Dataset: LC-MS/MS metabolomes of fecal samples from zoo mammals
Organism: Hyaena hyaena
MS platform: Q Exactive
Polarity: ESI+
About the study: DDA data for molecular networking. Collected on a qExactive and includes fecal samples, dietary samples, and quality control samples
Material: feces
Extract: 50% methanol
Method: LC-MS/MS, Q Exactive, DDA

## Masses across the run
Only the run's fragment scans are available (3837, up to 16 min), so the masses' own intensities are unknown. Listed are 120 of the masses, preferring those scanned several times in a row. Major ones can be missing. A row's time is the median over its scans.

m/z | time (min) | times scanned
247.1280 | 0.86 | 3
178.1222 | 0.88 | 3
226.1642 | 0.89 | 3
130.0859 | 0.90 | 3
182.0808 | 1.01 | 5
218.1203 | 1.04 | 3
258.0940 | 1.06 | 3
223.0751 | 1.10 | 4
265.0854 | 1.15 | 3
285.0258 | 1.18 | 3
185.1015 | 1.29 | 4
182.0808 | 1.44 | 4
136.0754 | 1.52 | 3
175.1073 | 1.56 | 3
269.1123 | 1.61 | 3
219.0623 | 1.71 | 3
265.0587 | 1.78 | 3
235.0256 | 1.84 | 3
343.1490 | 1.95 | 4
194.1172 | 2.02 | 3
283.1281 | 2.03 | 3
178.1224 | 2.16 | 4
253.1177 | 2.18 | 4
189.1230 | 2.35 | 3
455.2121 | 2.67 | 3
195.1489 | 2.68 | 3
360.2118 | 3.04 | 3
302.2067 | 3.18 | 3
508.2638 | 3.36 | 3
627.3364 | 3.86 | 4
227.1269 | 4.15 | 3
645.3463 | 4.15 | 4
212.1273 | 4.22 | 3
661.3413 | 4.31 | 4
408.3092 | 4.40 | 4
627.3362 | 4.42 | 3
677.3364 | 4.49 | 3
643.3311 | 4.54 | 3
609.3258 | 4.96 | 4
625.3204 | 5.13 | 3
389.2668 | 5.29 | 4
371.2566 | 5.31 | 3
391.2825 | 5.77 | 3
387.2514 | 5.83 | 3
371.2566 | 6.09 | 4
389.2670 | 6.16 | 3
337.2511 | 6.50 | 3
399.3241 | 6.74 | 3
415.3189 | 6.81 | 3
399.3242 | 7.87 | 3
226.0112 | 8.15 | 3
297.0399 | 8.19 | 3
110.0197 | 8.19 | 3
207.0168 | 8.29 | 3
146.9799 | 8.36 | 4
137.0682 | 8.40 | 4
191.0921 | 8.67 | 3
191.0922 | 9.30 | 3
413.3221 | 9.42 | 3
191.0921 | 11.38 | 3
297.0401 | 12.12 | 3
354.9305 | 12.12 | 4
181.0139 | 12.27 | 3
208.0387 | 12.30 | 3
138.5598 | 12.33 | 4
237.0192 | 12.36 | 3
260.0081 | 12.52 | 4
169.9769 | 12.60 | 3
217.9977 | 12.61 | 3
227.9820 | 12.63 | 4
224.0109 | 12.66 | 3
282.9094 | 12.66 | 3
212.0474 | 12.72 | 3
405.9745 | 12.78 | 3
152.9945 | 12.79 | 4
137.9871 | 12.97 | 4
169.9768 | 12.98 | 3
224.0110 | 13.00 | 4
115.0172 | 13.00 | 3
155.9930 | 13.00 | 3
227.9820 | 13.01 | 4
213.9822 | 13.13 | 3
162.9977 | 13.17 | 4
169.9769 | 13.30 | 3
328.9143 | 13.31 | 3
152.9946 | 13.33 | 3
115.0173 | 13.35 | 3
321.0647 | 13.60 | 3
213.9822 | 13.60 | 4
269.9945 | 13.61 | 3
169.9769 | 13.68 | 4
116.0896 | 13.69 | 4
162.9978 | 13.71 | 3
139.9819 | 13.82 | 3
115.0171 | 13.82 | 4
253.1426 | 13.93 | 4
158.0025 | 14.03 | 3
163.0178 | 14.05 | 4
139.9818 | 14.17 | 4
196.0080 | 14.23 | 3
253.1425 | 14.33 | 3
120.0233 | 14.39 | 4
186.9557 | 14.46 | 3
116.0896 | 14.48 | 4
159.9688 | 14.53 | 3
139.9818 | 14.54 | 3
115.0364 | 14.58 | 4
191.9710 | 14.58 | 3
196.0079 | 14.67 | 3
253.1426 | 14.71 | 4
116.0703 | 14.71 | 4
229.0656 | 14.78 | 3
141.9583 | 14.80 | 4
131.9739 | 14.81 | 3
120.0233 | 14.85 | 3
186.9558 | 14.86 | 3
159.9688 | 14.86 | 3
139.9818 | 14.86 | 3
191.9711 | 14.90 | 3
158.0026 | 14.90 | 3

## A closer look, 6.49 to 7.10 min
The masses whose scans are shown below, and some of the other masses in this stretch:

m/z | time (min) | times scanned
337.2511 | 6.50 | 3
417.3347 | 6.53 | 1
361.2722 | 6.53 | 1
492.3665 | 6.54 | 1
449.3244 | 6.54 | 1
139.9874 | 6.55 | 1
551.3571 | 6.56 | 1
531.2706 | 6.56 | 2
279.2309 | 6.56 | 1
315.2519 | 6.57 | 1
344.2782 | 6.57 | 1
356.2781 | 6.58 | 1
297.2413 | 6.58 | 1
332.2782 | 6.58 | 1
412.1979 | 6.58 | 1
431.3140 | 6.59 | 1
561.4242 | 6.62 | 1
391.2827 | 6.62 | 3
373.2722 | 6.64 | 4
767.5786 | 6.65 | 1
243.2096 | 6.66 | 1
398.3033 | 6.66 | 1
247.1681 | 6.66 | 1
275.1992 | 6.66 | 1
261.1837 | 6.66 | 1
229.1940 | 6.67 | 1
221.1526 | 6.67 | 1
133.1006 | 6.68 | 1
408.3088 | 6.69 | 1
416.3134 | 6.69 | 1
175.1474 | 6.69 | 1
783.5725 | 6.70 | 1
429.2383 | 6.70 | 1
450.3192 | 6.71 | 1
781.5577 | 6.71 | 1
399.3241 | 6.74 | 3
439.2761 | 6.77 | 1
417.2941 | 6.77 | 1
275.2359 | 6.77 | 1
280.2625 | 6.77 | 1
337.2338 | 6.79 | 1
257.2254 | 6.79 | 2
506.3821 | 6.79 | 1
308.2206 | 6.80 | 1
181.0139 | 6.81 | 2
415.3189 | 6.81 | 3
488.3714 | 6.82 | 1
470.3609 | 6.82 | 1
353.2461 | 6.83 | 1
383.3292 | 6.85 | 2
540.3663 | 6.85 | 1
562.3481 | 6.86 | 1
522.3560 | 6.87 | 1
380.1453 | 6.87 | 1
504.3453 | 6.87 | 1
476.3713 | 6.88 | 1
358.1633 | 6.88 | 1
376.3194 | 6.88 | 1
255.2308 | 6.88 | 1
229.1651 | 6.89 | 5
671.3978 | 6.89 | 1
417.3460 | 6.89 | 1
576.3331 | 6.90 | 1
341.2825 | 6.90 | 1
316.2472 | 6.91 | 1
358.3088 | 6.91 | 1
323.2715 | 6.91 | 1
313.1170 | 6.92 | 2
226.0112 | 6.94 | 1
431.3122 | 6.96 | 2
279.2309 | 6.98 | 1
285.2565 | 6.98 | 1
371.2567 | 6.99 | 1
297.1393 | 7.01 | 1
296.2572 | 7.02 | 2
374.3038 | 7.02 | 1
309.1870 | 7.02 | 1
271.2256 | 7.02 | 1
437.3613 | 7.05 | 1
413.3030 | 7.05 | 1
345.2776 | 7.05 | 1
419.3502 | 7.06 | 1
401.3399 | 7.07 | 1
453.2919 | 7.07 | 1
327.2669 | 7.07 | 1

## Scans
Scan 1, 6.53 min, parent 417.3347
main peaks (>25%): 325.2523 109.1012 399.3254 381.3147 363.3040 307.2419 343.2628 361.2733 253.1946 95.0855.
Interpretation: Composition C27H45O3+; not identified further. Class: Steroids and steroid derivatives.
Annotated peaks: 399.3254: C27H43O2+; 381.3147: C27H41O+; 363.3040: C27H39+; 361.2733: C23H37O3+; 343.2628: C23H35O2+; 109.1012: C8H13+; 95.0855: C7H11+

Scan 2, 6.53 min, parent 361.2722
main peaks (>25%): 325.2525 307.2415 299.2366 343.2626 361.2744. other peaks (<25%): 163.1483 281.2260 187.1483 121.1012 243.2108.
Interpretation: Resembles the [M+H]+ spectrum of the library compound (CC(CCC(=O)O)C1CCC2C3C(=O)CC4CC(=O)CCC4(C)C3CCC12C, m/z 389.2686); the precursor differs by -CO. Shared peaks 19, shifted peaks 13. That gives C23H36O3 ([M+H]+). The link is tentative.
Annotated peaks: 361.2744: C23H37O3+ (precursor); 343.2626: C23H35O2+; 325.2525: C23H33O+; 307.2415: C23H31+; 187.1483: C14H19+; 163.1483: C12H19+; 121.1012: C9H13+

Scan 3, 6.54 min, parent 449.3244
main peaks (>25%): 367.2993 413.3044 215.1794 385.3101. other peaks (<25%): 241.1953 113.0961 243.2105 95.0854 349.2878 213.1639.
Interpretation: Composition C27H45O5+; not identified further. Class: Steroids and steroid derivatives.
Annotated peaks: 413.3044: C27H41O3+; 385.3101: C26H41O2+; 367.2993: C26H39O+; 349.2878: C26H37+; 243.2105: C18H27+; 241.1953: C18H25+; 215.1794: C16H23+; 213.1639: C16H21+; 113.0961: C7H13O+; 95.0854: C7H11+

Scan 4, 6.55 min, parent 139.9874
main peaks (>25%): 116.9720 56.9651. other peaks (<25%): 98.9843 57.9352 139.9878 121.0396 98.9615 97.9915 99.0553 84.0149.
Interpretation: Reads as inorganic or metal-containing ion.

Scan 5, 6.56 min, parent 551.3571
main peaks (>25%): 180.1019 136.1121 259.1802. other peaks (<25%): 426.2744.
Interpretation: By mass alone: 136.1121 C9H14N+. Candidate ion formulas, none certain: C32H47N4O4+, score 0.36.

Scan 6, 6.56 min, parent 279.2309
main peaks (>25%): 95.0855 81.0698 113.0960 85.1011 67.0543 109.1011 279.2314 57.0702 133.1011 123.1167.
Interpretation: Composition C18H31O2+; not identified further.
Annotated peaks: 279.2314: C18H31O2+ (precursor); 133.1011: C10H13+; 123.1167: C9H15+; 113.0960: C7H13O+; 109.1011: C8H13+; 95.0855: C7H11+; 85.1011: C6H13+; 81.0698: C6H9+; 67.0543: C5H7+; 57.0702: C4H9+

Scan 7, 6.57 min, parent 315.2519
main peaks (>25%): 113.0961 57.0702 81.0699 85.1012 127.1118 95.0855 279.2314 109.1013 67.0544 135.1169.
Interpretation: A weak lead: FA 18:1;O2, C18H34O4, [M+H]+.
Annotated peaks: 279.2314: C18H31O2+; 135.1169: C10H15+; 127.1118: C8H15O+; 113.0961: C7H13O+; 109.1013: C8H13+; 95.0855: C7H11+; 85.1012: C6H13+; 81.0699: C6H9+; 67.0544: C5H7+; 57.0702: C4H9+

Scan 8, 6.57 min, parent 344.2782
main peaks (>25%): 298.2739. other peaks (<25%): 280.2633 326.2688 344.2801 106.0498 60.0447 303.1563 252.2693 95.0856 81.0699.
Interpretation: Composition C19H38NO4+; not identified further. Class: Carboxylic acids and derivatives.
Annotated peaks: 344.2801: C19H38NO4+ (precursor); 326.2688: C19H36NO3+; 298.2739: C18H36NO2+; 280.2633: C18H34NO+; 106.0498: C3H8NO3+; 60.0447: C2H6NO+

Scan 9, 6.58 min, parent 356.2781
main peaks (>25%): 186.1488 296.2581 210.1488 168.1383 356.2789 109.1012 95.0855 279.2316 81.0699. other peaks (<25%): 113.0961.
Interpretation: Composition C20H38NO4+; not identified further.
Annotated peaks: 356.2789: C20H38NO4+ (precursor); 296.2581: C18H34NO2+; 279.2316: C18H31O2+; 210.1488: C12H20NO2+; 186.1488: C10H20NO2+; 168.1383: C10H18NO+; 113.0961: C7H13O+; 109.1012: C8H13+; 95.0855: C7H11+; 81.0699: C6H9+

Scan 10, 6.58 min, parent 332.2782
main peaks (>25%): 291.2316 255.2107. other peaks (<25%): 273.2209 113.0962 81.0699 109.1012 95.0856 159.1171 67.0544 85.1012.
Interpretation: Comes out with scan 7, and together they fit one molecule, C18H34O4, as [M+H]+ there and [M+NH4]+ here. That would make the ion C18H38NO4+.

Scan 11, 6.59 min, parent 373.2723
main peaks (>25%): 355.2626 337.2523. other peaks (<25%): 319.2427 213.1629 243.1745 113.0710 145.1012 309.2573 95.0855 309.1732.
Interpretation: Composition C24H37O3+; not identified further. Class: Steroids and steroid derivatives.
Annotated peaks: 355.2626: C24H35O2+; 337.2523: C24H33O+; 319.2427: C24H31+; 309.2573: C23H33+; 243.1745: C17H23O+; 213.1629: C16H21+; 145.1012: C11H13+; 95.0855: C7H11+

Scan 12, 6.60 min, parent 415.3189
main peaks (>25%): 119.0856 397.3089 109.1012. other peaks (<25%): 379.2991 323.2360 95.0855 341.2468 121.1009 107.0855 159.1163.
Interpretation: Composition C27H43O3+; not identified further. Class: Steroids and steroid derivatives.
Annotated peaks: 397.3089: C27H41O2+; 379.2991: C27H39O+; 341.2468: C23H33O2+; 159.1163: C12H15+; 121.1009: C9H13+; 119.0856: C9H11+; 109.1012: C8H13+; 107.0855: C8H11+; 95.0855: C7H11+

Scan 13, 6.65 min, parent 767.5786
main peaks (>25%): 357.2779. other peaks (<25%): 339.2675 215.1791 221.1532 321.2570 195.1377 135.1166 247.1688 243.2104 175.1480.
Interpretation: Tentatively CC(CCC(=O)OC1CCC2(C)C(CCC3C2CC(O)C2(C)C(C(C)CCC(=O)O)CCC32)C1)C1CCC2C3CCC4CC(O)CCC4(C)C3CC(O)C12C or a related isomer (C48H78O7, [M+H]+). Class: Steroids and steroid derivatives.
Annotated peaks: 357.2779: C24H37O2+; 339.2675: C24H35O+; 321.2570: C24H33+; 247.1688: C16H23O2+; 243.2104: C18H27+; 221.1532: C14H21O2+; 215.1791: C16H23+; 195.1377: C12H19O2+; 175.1480: C13H19+; 135.1166: C10H15+

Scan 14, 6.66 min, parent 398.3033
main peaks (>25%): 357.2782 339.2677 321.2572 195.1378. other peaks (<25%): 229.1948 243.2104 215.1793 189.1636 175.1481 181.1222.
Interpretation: Ion formula probably C26H40NO2+.
Annotated peaks: 357.2782: C24H37O2+; 339.2677: C24H35O+; 321.2572: C24H33+; 243.2104: C18H27+; 229.1948: C17H25+; 215.1793: C16H23+; 195.1378: C12H19O2+; 189.1636: C14H21+; 181.1222: C11H17O2+; 175.1481: C13H19+
Ranked candidates for C26H43NO4 [M+H-2H2O]+: CC(=O)NC1CC2CC(O)CCC2(C)C2CCC3(C)C(C(C)CCC(=O)O)CCC3C12, p=10%; CC(=O)NC1CCC2(C)C(C1)CC(O)C1C2CCC2(C)C(C(C)CCC(=O)O)CCC12 (in silico), p=7%; not listed, p=83%

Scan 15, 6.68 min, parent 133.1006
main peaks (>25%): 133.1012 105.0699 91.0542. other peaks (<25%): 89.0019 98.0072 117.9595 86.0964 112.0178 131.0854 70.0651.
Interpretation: Mass differences fit C2H4 to 105.0699, C3H6 to 91.0542. By mass alone: 131.0854 C10H11+, 105.0699 C8H9+, 91.0542 C7H7+. Possible markers: 91.0542 (benzyl or tropylium).

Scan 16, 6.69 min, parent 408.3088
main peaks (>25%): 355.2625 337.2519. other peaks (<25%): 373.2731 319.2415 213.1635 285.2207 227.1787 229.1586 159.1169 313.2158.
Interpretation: Likely formula C24H38O4 ([M+NH4]+, ion C24H42NO4+). Class: Steroids and steroid derivatives.
Annotated peaks: 373.2731: C24H37O3+; 355.2625: C24H35O2+; 337.2519: C24H33O+; 319.2415: C24H31+; 213.1635: C16H21+
Ranked candidates for C24H38O4 [M+NH4]+: 12alpha-hydroxy-3-oxo-5beta-cholan-24-oate, CC(CCC(=O)O)C1CCC2C3CCC4CC(=O)CCC4(C)C3CC(O)C12C, p=28%; 7alpha-hydroxy-3-oxo-5beta-cholan-24-oate, CC(CCC(=O)O)C1CCC2C3C(O)CC4CC(=O)CCC4(C)C3CCC12C, p=21%; CC(CCC(=O)O)C1CCC2C3CC(=O)C4CC(O)CCC4(C)C3CCC12C, p=3%; not listed, p=48%

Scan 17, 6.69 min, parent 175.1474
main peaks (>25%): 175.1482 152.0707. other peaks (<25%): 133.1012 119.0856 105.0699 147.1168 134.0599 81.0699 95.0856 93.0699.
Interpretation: Composition C13H19+; not identified further.
Annotated peaks: 175.1482: C13H19+ (precursor); 147.1168: C11H15+; 133.1012: C10H13+; 119.0856: C9H11+; 105.0699: C8H9+; 95.0856: C7H11+; 93.0699: C7H9+; 81.0699: C6H9+

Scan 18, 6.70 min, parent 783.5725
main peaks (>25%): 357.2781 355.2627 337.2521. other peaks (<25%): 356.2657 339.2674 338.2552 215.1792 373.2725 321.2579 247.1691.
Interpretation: Ion formula probably C48H79O8+.
Annotated peaks: 373.2725: C24H37O3+; 357.2781: C24H37O2+; 355.2627: C24H35O2+; 339.2674: C24H35O+; 337.2521: C24H33O+; 321.2579: C24H33+; 247.1691: C16H23O2+; 215.1792: C16H23+
Ranked candidates for C48H78O8 [M+H]+: CC(CCC(=O)O)C1CCC2C3C(O)CC4CC(OC(=O)CCC(C)C5CCC6C7C(O)CC8CC(O)CCC8(C)C7CC(O)C56C)CCC4(C)C3CCC12C, p=8%; CC(CCC(=O)OC1CCC2(C)C(C1)CC(O)C1C2CC(O)C2(C)C(C(C)CCC(=O)O)CCC12)C1CCC2C3CCC4CC(O)CCC4(C)C3CC(O)C12C, p=3%; not listed, p=89%

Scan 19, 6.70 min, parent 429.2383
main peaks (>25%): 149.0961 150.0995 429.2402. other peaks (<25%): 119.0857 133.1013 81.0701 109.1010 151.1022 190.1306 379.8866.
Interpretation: Appears at about the same time as scan 16, and together they fit one molecule, C24H38O4, as [M+NH4]+ there and [M+K]+ here. Likely 7alpha-hydroxy-3-oxo-5beta-cholan-24-oate, CC(CCC(=O)O)C1CCC2C3C(O)CC4CC(=O)CCC4(C)C3CCC12C or a close isomer (C24H38O4, [M+K]+). Class: Steroids and steroid derivatives. Another ion of the same compound would help confirm this.
Annotated peaks: 429.2402: C24H38KO4+ (precursor); 149.0961: C10H13O+; 133.1013: C10H13+; 119.0857: C9H11+

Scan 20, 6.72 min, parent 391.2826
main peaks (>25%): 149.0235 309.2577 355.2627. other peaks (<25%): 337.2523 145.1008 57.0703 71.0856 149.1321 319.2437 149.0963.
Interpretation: Appears at about the same time as scan 19, and together they fit one molecule, C24H38O4, as [M+K]+ there and [M+H]+ here. So this ion is probably C24H39O4+.
Annotated peaks: 355.2627: C24H35O2+; 337.2523: C24H33O+; 309.2577: C23H33+; 149.1321: C11H17+; 149.0963: C10H13O+; 149.0235: C8H5O3+; 145.1008: C11H13+; 71.0856: C5H11+; 57.0703: C4H9+

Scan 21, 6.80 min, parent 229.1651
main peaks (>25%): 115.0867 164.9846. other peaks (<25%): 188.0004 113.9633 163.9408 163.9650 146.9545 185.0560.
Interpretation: Composition C10H21N4O2+; not identified further.
Annotated peaks: 115.0867: C5H11N2O+

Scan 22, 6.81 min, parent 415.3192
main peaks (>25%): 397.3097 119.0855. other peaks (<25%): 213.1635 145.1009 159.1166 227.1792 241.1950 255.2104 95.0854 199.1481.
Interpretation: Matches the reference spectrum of trihydroxycholestanoic acid. Formula C27H46O5, ion [M+H-2H2O]+, structure CC(CCCC(C)C1CCC2C3C(O)CC4CC(O)CCC4(C)C3CC(O)C12C)C(=O)O. Compound class: Lipids and lipid-like molecules > Steroids and steroid derivatives.
Annotated peaks: 397.3097: C27H41O2+; 255.2104: C19H27+; 241.1950: C18H25+; 227.1792: C17H23+; 213.1635: C16H21+; 199.1481: C15H19+; 159.1166: C12H15+; 145.1009: C11H13+; 119.0855: C9H11+; 95.0854: C7H11+

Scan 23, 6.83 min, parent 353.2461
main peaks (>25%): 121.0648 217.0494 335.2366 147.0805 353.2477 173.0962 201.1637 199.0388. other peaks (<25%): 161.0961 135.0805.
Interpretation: Composition C24H33O2+; not identified further. Class: Steroids and steroid derivatives.
Annotated peaks: 353.2477: C24H33O2+ (precursor); 335.2366: C24H31O+; 201.1637: C15H21+; 173.0962: C12H13O+; 161.0961: C11H13O+; 147.0805: C10H11O+; 135.0805: C9H11O+; 121.0648: C8H9O+

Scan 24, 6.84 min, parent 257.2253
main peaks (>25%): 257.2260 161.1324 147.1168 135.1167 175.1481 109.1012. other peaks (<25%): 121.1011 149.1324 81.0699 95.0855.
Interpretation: Composition C19H29+; not identified further. Class: Steroids and steroid derivatives.
Annotated peaks: 257.2260: C19H29+ (precursor); 175.1481: C13H19+; 161.1324: C12H17+; 149.1324: C11H17+; 147.1168: C11H15+; 135.1167: C10H15+; 121.1011: C9H13+; 109.1012: C8H13+; 95.0855: C7H11+; 81.0699: C6H9+

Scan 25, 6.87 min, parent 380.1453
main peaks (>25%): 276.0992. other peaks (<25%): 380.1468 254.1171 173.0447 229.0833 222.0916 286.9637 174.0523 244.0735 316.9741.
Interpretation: Ion formula probably C20H23NNaO5+.
Annotated peaks: 380.1468: C20H23NNaO5+ (precursor); 276.0992: C16H15NNaO2+; 254.1171: C16H16NO2+; 229.0833: C12H14NaO3+; 222.0916: C15H12NO+; 173.0447: C7H9O5+

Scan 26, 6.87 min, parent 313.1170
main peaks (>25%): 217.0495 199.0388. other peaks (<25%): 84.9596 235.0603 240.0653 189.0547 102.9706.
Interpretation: Formula only (level 4): C17H16N2O4, [M+H]+.
Annotated peaks: 240.0653: C14H10NO3+; 217.0495: C12H9O4+; 199.0388: C12H7O3+; 189.0547: C11H9O3+

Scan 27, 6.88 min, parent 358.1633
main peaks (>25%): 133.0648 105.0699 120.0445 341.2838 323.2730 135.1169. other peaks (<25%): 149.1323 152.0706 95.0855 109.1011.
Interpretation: Ion formula probably C20H24NO5+.
Annotated peaks: 152.0706: C8H10NO2+; 149.1323: C11H17+; 135.1169: C10H15+; 133.0648: C9H9O+; 120.0445: C7H6NO+; 109.1011: C8H13+; 105.0699: C8H9+; 95.0855: C7H11+

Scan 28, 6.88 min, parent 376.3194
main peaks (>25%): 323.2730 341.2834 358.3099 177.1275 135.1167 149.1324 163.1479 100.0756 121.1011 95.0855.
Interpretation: Tentatively CC(CCC(N)=O)C1CCC2C3CCC4CC(O)CCC4(C)C3CCC12C or a related isomer (C24H41NO2, [M+H]+). Class: Steroids and steroid derivatives.
Annotated peaks: 358.3099: C24H40NO+; 341.2834: C24H37O+; 323.2730: C24H35+; 177.1275: C12H17O+; 163.1479: C12H19+; 149.1324: C11H17+; 135.1167: C10H15+; 121.1011: C9H13+; 100.0756: C5H10NO+; 95.0855: C7H11+
Ranked candidates for C24H41NO2 [M+H]+: CC(CCC(N)=O)C1CCC2C3CCC4CC(O)CCC4(C)C3CCC12C, p=36%; CC(CCC(N)=O)C1CCC2C3C(O)CC4CCCCC4(C)C3CCC12C, p=13%; not listed, p=51%

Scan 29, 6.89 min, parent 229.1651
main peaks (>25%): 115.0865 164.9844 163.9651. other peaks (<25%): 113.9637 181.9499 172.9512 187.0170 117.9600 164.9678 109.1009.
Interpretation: Composition C10H21N4O2+; not identified further.
Annotated peaks: 115.0865: C5H11N2O+; 109.1009: C8H13+

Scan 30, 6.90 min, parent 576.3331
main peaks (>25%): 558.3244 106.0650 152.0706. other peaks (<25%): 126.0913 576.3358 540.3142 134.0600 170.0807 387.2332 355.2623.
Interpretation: Ion formula probably C32H50NO6S+.
Annotated peaks: 576.3358: C32H50NO6S+ (precursor); 558.3244: C32H48NO5S+; 540.3142: C32H46NO4S+; 355.2623: C24H35O2+; 170.0807: C8H12NO3+; 152.0706: C8H10NO2+; 134.0600: C8H8NO+; 126.0913: C7H12NO+; 106.0650: C7H8N+

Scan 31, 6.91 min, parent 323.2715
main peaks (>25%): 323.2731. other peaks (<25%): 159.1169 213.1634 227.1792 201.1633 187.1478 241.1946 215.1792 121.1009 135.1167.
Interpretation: Composition C24H35+; not identified further.
Annotated peaks: 323.2731: C24H35+ (precursor); 241.1946: C18H25+; 227.1792: C17H23+; 215.1792: C16H23+; 213.1634: C16H21+; 201.1633: C15H21+; 187.1478: C14H19+; 159.1169: C12H15+; 135.1167: C10H15+; 121.1009: C9H13+

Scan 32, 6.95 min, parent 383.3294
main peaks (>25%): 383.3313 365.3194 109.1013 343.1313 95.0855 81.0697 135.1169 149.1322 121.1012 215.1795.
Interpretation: Composition C27H43O+; not identified further. Class: Steroids and steroid derivatives.
Annotated peaks: 383.3313: C27H43O+ (precursor); 365.3194: C27H41+; 215.1795: C16H23+; 149.1322: C11H17+; 135.1169: C10H15+; 121.1012: C9H13+; 109.1013: C8H13+; 95.0855: C7H11+; 81.0697: C6H9+

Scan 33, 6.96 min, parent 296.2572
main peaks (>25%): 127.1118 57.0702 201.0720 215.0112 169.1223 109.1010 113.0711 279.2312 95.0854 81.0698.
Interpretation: Composition C18H34NO2+; not identified further.
Annotated peaks: 279.2312: C18H31O2+; 169.1223: C10H17O2+; 127.1118: C8H15O+; 109.1010: C8H13+; 95.0854: C7H11+; 81.0698: C6H9+; 57.0702: C4H9+

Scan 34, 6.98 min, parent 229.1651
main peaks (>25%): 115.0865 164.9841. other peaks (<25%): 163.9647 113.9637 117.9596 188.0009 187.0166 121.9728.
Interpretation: Composition C10H21N4O2+; not identified further.
Annotated peaks: 115.0865: C5H11N2O+

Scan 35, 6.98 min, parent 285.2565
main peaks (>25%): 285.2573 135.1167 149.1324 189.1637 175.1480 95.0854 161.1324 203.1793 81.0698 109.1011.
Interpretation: Composition C21H33+; not identified further. Class: Steroids and steroid derivatives.
Annotated peaks: 285.2573: C21H33+ (precursor); 203.1793: C15H23+; 189.1637: C14H21+; 175.1480: C13H19+; 161.1324: C12H17+; 149.1324: C11H17+; 135.1167: C10H15+; 109.1011: C8H13+; 95.0854: C7H11+; 81.0698: C6H9+
Ranked candidates: pregnanediol, CC(O)C1CCC2C3CCC4CC(O)CCC4(C)C3CCC12C as [M+H-2H2O]+, p=25%; 5alpha-pregnene-3beta-ol, C=CC1CCC2C3CCC4CC(O)CCC4(C)C3CCC12C as [M+H-H2O]+, p=4%; not listed, p=71%

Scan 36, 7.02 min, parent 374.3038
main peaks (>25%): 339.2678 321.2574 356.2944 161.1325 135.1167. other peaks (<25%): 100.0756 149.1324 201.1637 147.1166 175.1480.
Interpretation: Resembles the [M+H-H2O]+ spectrum of glycodeoxycholic acid (CC(CCC(=O)NCC(=O)O)C1CCC2C3CCC4CC(O)CCC4(C)C3CC(O)C12C, m/z 432.3108); the precursor differs by -C2H2O2. (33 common, 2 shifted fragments) That gives C24H40NO2+. The formula is firmer than the structure.
Annotated peaks: 356.2944: C24H38NO+; 339.2678: C24H35O+; 321.2574: C24H33+; 201.1637: C15H21+; 175.1480: C13H19+; 161.1325: C12H17+; 149.1324: C11H17+; 147.1166: C11H15+; 135.1167: C10H15+; 100.0756: C5H10NO+

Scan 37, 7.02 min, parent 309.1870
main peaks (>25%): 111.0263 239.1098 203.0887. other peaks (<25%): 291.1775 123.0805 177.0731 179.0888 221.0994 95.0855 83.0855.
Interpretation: Mass differences fit H2O to 291.1775. Candidate ion formulas, none certain: C18H29O2S+, score 0.61. Under C18H29O2S+: peaks explained: 291.1775 C18H27OS+, 239.1098 C13H19O2S+, 221.0994 C13H17OS+, 179.0888 C11H15S+, 177.0731 C11H13S+, 123.0805 C8H11O+, 111.0263 C6H7S+, 95.0855 C7H11+, 83.0855 C6H11+. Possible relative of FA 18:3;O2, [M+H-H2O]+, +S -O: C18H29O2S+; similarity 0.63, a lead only.

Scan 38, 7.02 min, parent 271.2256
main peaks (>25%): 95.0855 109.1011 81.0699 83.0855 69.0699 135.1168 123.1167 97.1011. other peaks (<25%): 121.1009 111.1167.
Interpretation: Composition C16H31O3+; not identified further. Class: Fatty Acyls.
Annotated peaks: 135.1168: C10H15+; 123.1167: C9H15+; 121.1009: C9H13+; 111.1167: C8H15+; 109.1011: C8H13+; 97.1011: C7H13+; 95.0855: C7H11+; 83.0855: C6H11+; 81.0699: C6H9+; 69.0699: C5H9+

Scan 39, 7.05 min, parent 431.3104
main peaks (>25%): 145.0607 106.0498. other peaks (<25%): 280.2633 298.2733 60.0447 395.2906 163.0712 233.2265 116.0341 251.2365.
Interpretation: Likely formula C22H42N2O6 ([M+H]+, ion C22H43N2O6+). Class: Carboxylic acids and derivatives.
Annotated peaks: 395.2906: C22H39N2O4+; 298.2733: C18H36NO2+; 280.2633: C18H34NO+; 251.2365: C17H31O+; 233.2265: C17H29+; 163.0712: C5H11N2O4+; 145.0607: C5H9N2O3+; 116.0341: C4H6NO3+; 106.0498: C3H8NO3+; 60.0447: C2H6NO+

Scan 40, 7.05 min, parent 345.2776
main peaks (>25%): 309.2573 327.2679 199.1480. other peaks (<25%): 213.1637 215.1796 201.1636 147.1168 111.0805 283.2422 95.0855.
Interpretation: Composition C23H37O2+; not identified further. Class: Steroids and steroid derivatives.
Annotated peaks: 327.2679: C23H35O+; 309.2573: C23H33+; 283.2422: C21H31+; 215.1796: C16H23+; 213.1637: C16H21+; 201.1636: C15H21+; 199.1480: C15H19+; 147.1168: C11H15+; 111.0805: C7H11O+; 95.0855: C7H11+

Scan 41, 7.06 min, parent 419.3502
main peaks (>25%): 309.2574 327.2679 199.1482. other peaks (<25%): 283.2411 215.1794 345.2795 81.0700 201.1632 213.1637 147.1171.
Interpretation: Ion formula probably C27H47O3+. Some main peaks are unassigned, so the spectrum may be mixed.

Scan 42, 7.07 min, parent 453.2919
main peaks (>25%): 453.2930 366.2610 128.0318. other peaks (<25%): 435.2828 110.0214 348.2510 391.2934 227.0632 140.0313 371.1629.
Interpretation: Likely formula C22H42N2O6 ([M+Na]+, ion C22H42N2NaO6+). Class: Carboxylic acids and derivatives.
Annotated peaks: 453.2930: C22H42N2NaO6+ (precursor); 435.2828: C22H40N2NaO5+; 391.2934: C21H40N2NaO3+; 366.2610: C19H37NNaO4+; 348.2510: C19H35NNaO3+; 227.0632: C7H12N2NaO5+; 140.0313: C4H7NNaO3+; 128.0318: C3H7NNaO3+; 110.0214: C3H5NNaO2+
Ranked candidates for C22H42N2O6 [M+Na]+: N-3-hydroxy-13-methyl-hexadecanoyl glycyl-serine, CC(C)CCCCCCCCCCCC(O)CC(=O)NCC(=O)NC(CO)C(=O)O, p=44%; CCCCCCCCCCCCCCC(O)CC(=O)NCC(=O)NC(CO)C(=O)O (in silico), p=5%; not listed, p=51%

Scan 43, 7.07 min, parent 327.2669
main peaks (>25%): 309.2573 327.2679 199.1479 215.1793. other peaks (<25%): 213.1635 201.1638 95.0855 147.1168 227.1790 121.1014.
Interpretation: Composition C23H35O+; not identified further. Class: Steroids and steroid derivatives.
Annotated peaks: 327.2679: C23H35O+ (precursor); 309.2573: C23H33+; 227.1790: C17H23+; 215.1793: C16H23+; 213.1635: C16H21+; 201.1638: C15H21+; 199.1479: C15H19+; 147.1168: C11H15+; 121.1014: C9H13+; 95.0855: C7H11+

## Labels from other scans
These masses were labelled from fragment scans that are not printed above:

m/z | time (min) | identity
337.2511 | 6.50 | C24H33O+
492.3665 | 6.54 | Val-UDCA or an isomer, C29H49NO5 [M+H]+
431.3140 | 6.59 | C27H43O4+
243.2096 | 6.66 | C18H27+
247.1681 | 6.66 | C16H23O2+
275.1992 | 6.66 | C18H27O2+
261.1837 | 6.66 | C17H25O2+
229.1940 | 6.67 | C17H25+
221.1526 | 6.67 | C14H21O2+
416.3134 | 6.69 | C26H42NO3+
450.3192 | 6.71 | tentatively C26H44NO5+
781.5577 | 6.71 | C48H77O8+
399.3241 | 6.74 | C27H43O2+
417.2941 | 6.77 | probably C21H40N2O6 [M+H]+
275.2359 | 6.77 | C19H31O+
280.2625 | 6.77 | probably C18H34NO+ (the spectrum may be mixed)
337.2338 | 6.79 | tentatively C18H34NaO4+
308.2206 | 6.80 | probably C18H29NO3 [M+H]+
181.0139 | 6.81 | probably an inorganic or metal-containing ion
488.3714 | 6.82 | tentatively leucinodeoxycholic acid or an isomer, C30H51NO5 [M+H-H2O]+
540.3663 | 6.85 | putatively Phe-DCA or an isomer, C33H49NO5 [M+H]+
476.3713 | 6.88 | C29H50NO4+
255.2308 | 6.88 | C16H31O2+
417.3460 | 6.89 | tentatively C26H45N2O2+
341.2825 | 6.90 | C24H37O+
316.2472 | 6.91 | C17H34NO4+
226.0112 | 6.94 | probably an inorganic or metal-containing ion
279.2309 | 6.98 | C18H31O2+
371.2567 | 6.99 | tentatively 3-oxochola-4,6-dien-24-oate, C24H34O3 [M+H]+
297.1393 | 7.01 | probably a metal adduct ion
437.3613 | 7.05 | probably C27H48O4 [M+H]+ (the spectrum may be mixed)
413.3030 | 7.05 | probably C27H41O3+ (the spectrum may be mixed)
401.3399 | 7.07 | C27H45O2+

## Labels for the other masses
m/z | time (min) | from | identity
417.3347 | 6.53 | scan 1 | C27H45O3+
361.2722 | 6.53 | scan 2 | probably C23H36O3 [M+H]+
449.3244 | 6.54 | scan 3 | C27H45O5+
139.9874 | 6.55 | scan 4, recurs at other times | probably an inorganic or metal-containing ion (perhaps background, or a peak's tail)
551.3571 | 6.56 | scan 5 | not assigned
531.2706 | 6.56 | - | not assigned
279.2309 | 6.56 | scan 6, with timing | probably [M+H-2H2O]+ of the molecule that gives 315.2519 (tentatively FA 18:1;O2)
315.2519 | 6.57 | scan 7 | tentatively FA 18:1;O2, C18H34O4 [M+H]+
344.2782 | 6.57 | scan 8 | C19H38NO4+
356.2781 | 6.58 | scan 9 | C20H38NO4+
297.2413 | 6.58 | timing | probably [M+H-H2O]+ of the molecule that gives 315.2519 (tentatively FA 18:1;O2)
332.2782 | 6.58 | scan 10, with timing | probably [M+NH4]+ of the molecule that gives 315.2519 (tentatively FA 18:1;O2)
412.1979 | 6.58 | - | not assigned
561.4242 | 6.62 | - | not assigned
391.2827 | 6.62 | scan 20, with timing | probably [M+H]+ of the molecule that gives 429.2383 (likely 7alpha-hydroxy-3-oxo-5beta-cholan-24-oate or an isomer)
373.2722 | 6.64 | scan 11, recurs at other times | C24H37O3+ (perhaps background, or a peak's tail)
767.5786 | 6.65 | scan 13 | tentatively CC(CCC(=O)OC1CCC2(C)C(CCC3C2CC(O)C2(C)C(C(C)CCC(=O)O)CCC32)C1)C1CCC2C3CCC4CC(O)CCC4(C)C3CC(O)C12C or an isomer, C48H78O7 [M+H]+
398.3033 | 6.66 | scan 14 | tentatively C26H40NO2+
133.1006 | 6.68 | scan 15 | not assigned
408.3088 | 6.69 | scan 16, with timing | probably [M+NH4]+ of the molecule that gives 429.2383 (likely 7alpha-hydroxy-3-oxo-5beta-cholan-24-oate or an isomer)
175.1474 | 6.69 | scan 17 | C13H19+
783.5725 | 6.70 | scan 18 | tentatively C48H79O8+
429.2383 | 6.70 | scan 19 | likely 7alpha-hydroxy-3-oxo-5beta-cholan-24-oate or an isomer, C24H38O4 [M+K]+
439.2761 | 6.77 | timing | probably [M+Na]+ of the molecule that gives 417.2941 (C21H40N2O6)
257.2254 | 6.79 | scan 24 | C19H29+
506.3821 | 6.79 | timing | probably [M+H]+ of the molecule that gives 488.3714 (tentatively leucinodeoxycholic acid or an isomer)
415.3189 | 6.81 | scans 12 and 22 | putatively trihydroxycholestanoic acid, C27H46O5 [M+H-2H2O]+
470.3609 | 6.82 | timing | probably [M+H-2H2O]+ of the molecule that gives 488.3714 (tentatively leucinodeoxycholic acid or an isomer)
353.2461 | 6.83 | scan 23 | C24H33O2+
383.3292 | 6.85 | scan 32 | C27H43O+
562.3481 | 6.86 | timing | probably [M+Na]+ of the molecule that gives 540.3663 (putatively Phe-DCA or an isomer)
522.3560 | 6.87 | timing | probably [M+H-H2O]+ of the molecule that gives 540.3663 (putatively Phe-DCA or an isomer)
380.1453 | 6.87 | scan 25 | tentatively C20H23NNaO5+
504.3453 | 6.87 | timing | probably [M+H-2H2O]+ of the molecule that gives 540.3663 (putatively Phe-DCA or an isomer)
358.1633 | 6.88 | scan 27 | tentatively C20H24NO5+
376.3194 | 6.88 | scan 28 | tentatively CC(CCC(N)=O)C1CCC2C3CCC4CC(O)CCC4(C)C3CCC12C or an isomer, C24H41NO2 [M+H]+
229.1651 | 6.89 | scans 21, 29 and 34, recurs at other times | C10H21N4O2+ (perhaps background, or a peak's tail)
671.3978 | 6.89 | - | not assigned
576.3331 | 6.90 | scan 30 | tentatively C32H50NO6S+
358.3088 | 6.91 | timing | probably [M+H-H2O]+ of the molecule that gives 376.3194 (tentatively CC(CCC(N)=O)C1CCC2C3CCC4CC(O)CCC4(C)C3CCC12C or an isomer)
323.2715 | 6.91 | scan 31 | C24H35+
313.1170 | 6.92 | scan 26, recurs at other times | probably C17H16N2O4 [M+H]+ (perhaps background, or a peak's tail)
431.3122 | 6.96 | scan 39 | probably C22H42N2O6 [M+H]+
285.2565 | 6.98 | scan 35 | C21H33+
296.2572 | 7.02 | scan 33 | C18H34NO2+
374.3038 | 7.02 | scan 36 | C24H40NO2+
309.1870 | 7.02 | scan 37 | not assigned
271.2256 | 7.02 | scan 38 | C16H31O3+
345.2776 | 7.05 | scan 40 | C23H37O2+
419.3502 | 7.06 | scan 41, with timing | probably [M+H-H2O]+ of the molecule that gives 437.3613 (C27H48O4)
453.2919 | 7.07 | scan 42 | probably C22H42N2O6 [M+Na]+
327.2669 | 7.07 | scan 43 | C23H35O+

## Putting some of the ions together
- At 6.57 min, 4 masses probably come from one molecule, tentatively FA 18:1;O2 (C18H34O4): 315.2519 [M+H]+, 332.2782 [M+NH4]+, 297.2413 [M+H-H2O]+ and 279.2309 [M+H-2H2O]+.
- At 6.70 min, 3 masses probably come from one molecule, likely 7alpha-hydroxy-3-oxo-5beta-cholan-24-oate or an isomer (C24H38O4): 429.2383 [M+K]+, 391.2827 [M+H]+ and 408.3088 [M+NH4]+.
- At 6.77 min, 2 masses probably come from one molecule, C21H40N2O6: 417.2941 [M+H]+ and 439.2761 [M+Na]+.
- At 6.82 min, 3 masses probably come from one molecule, tentatively leucinodeoxycholic acid or an isomer (C30H51NO5): 488.3714 [M+H-H2O]+, 506.3821 [M+H]+ and 470.3609 [M+H-2H2O]+.
- At 6.85 min, 4 masses probably come from one molecule, putatively Phe-DCA or an isomer (C33H49NO5): 540.3663 [M+H]+, 562.3481 [M+Na]+, 522.3560 [M+H-H2O]+ and 504.3453 [M+H-2H2O]+.
- At 6.88 min, 2 masses probably come from one molecule, tentatively CC(CCC(N)=O)C1CCC2C3CCC4CC(O)CCC4(C)C3CCC12C or an isomer (C24H41NO2): 376.3194 [M+H]+ and 358.3088 [M+H-H2O]+.
- At 7.05 min, 2 masses probably come from one molecule, C27H48O4: 437.3613 [M+H]+ and 419.3502 [M+H-H2O]+.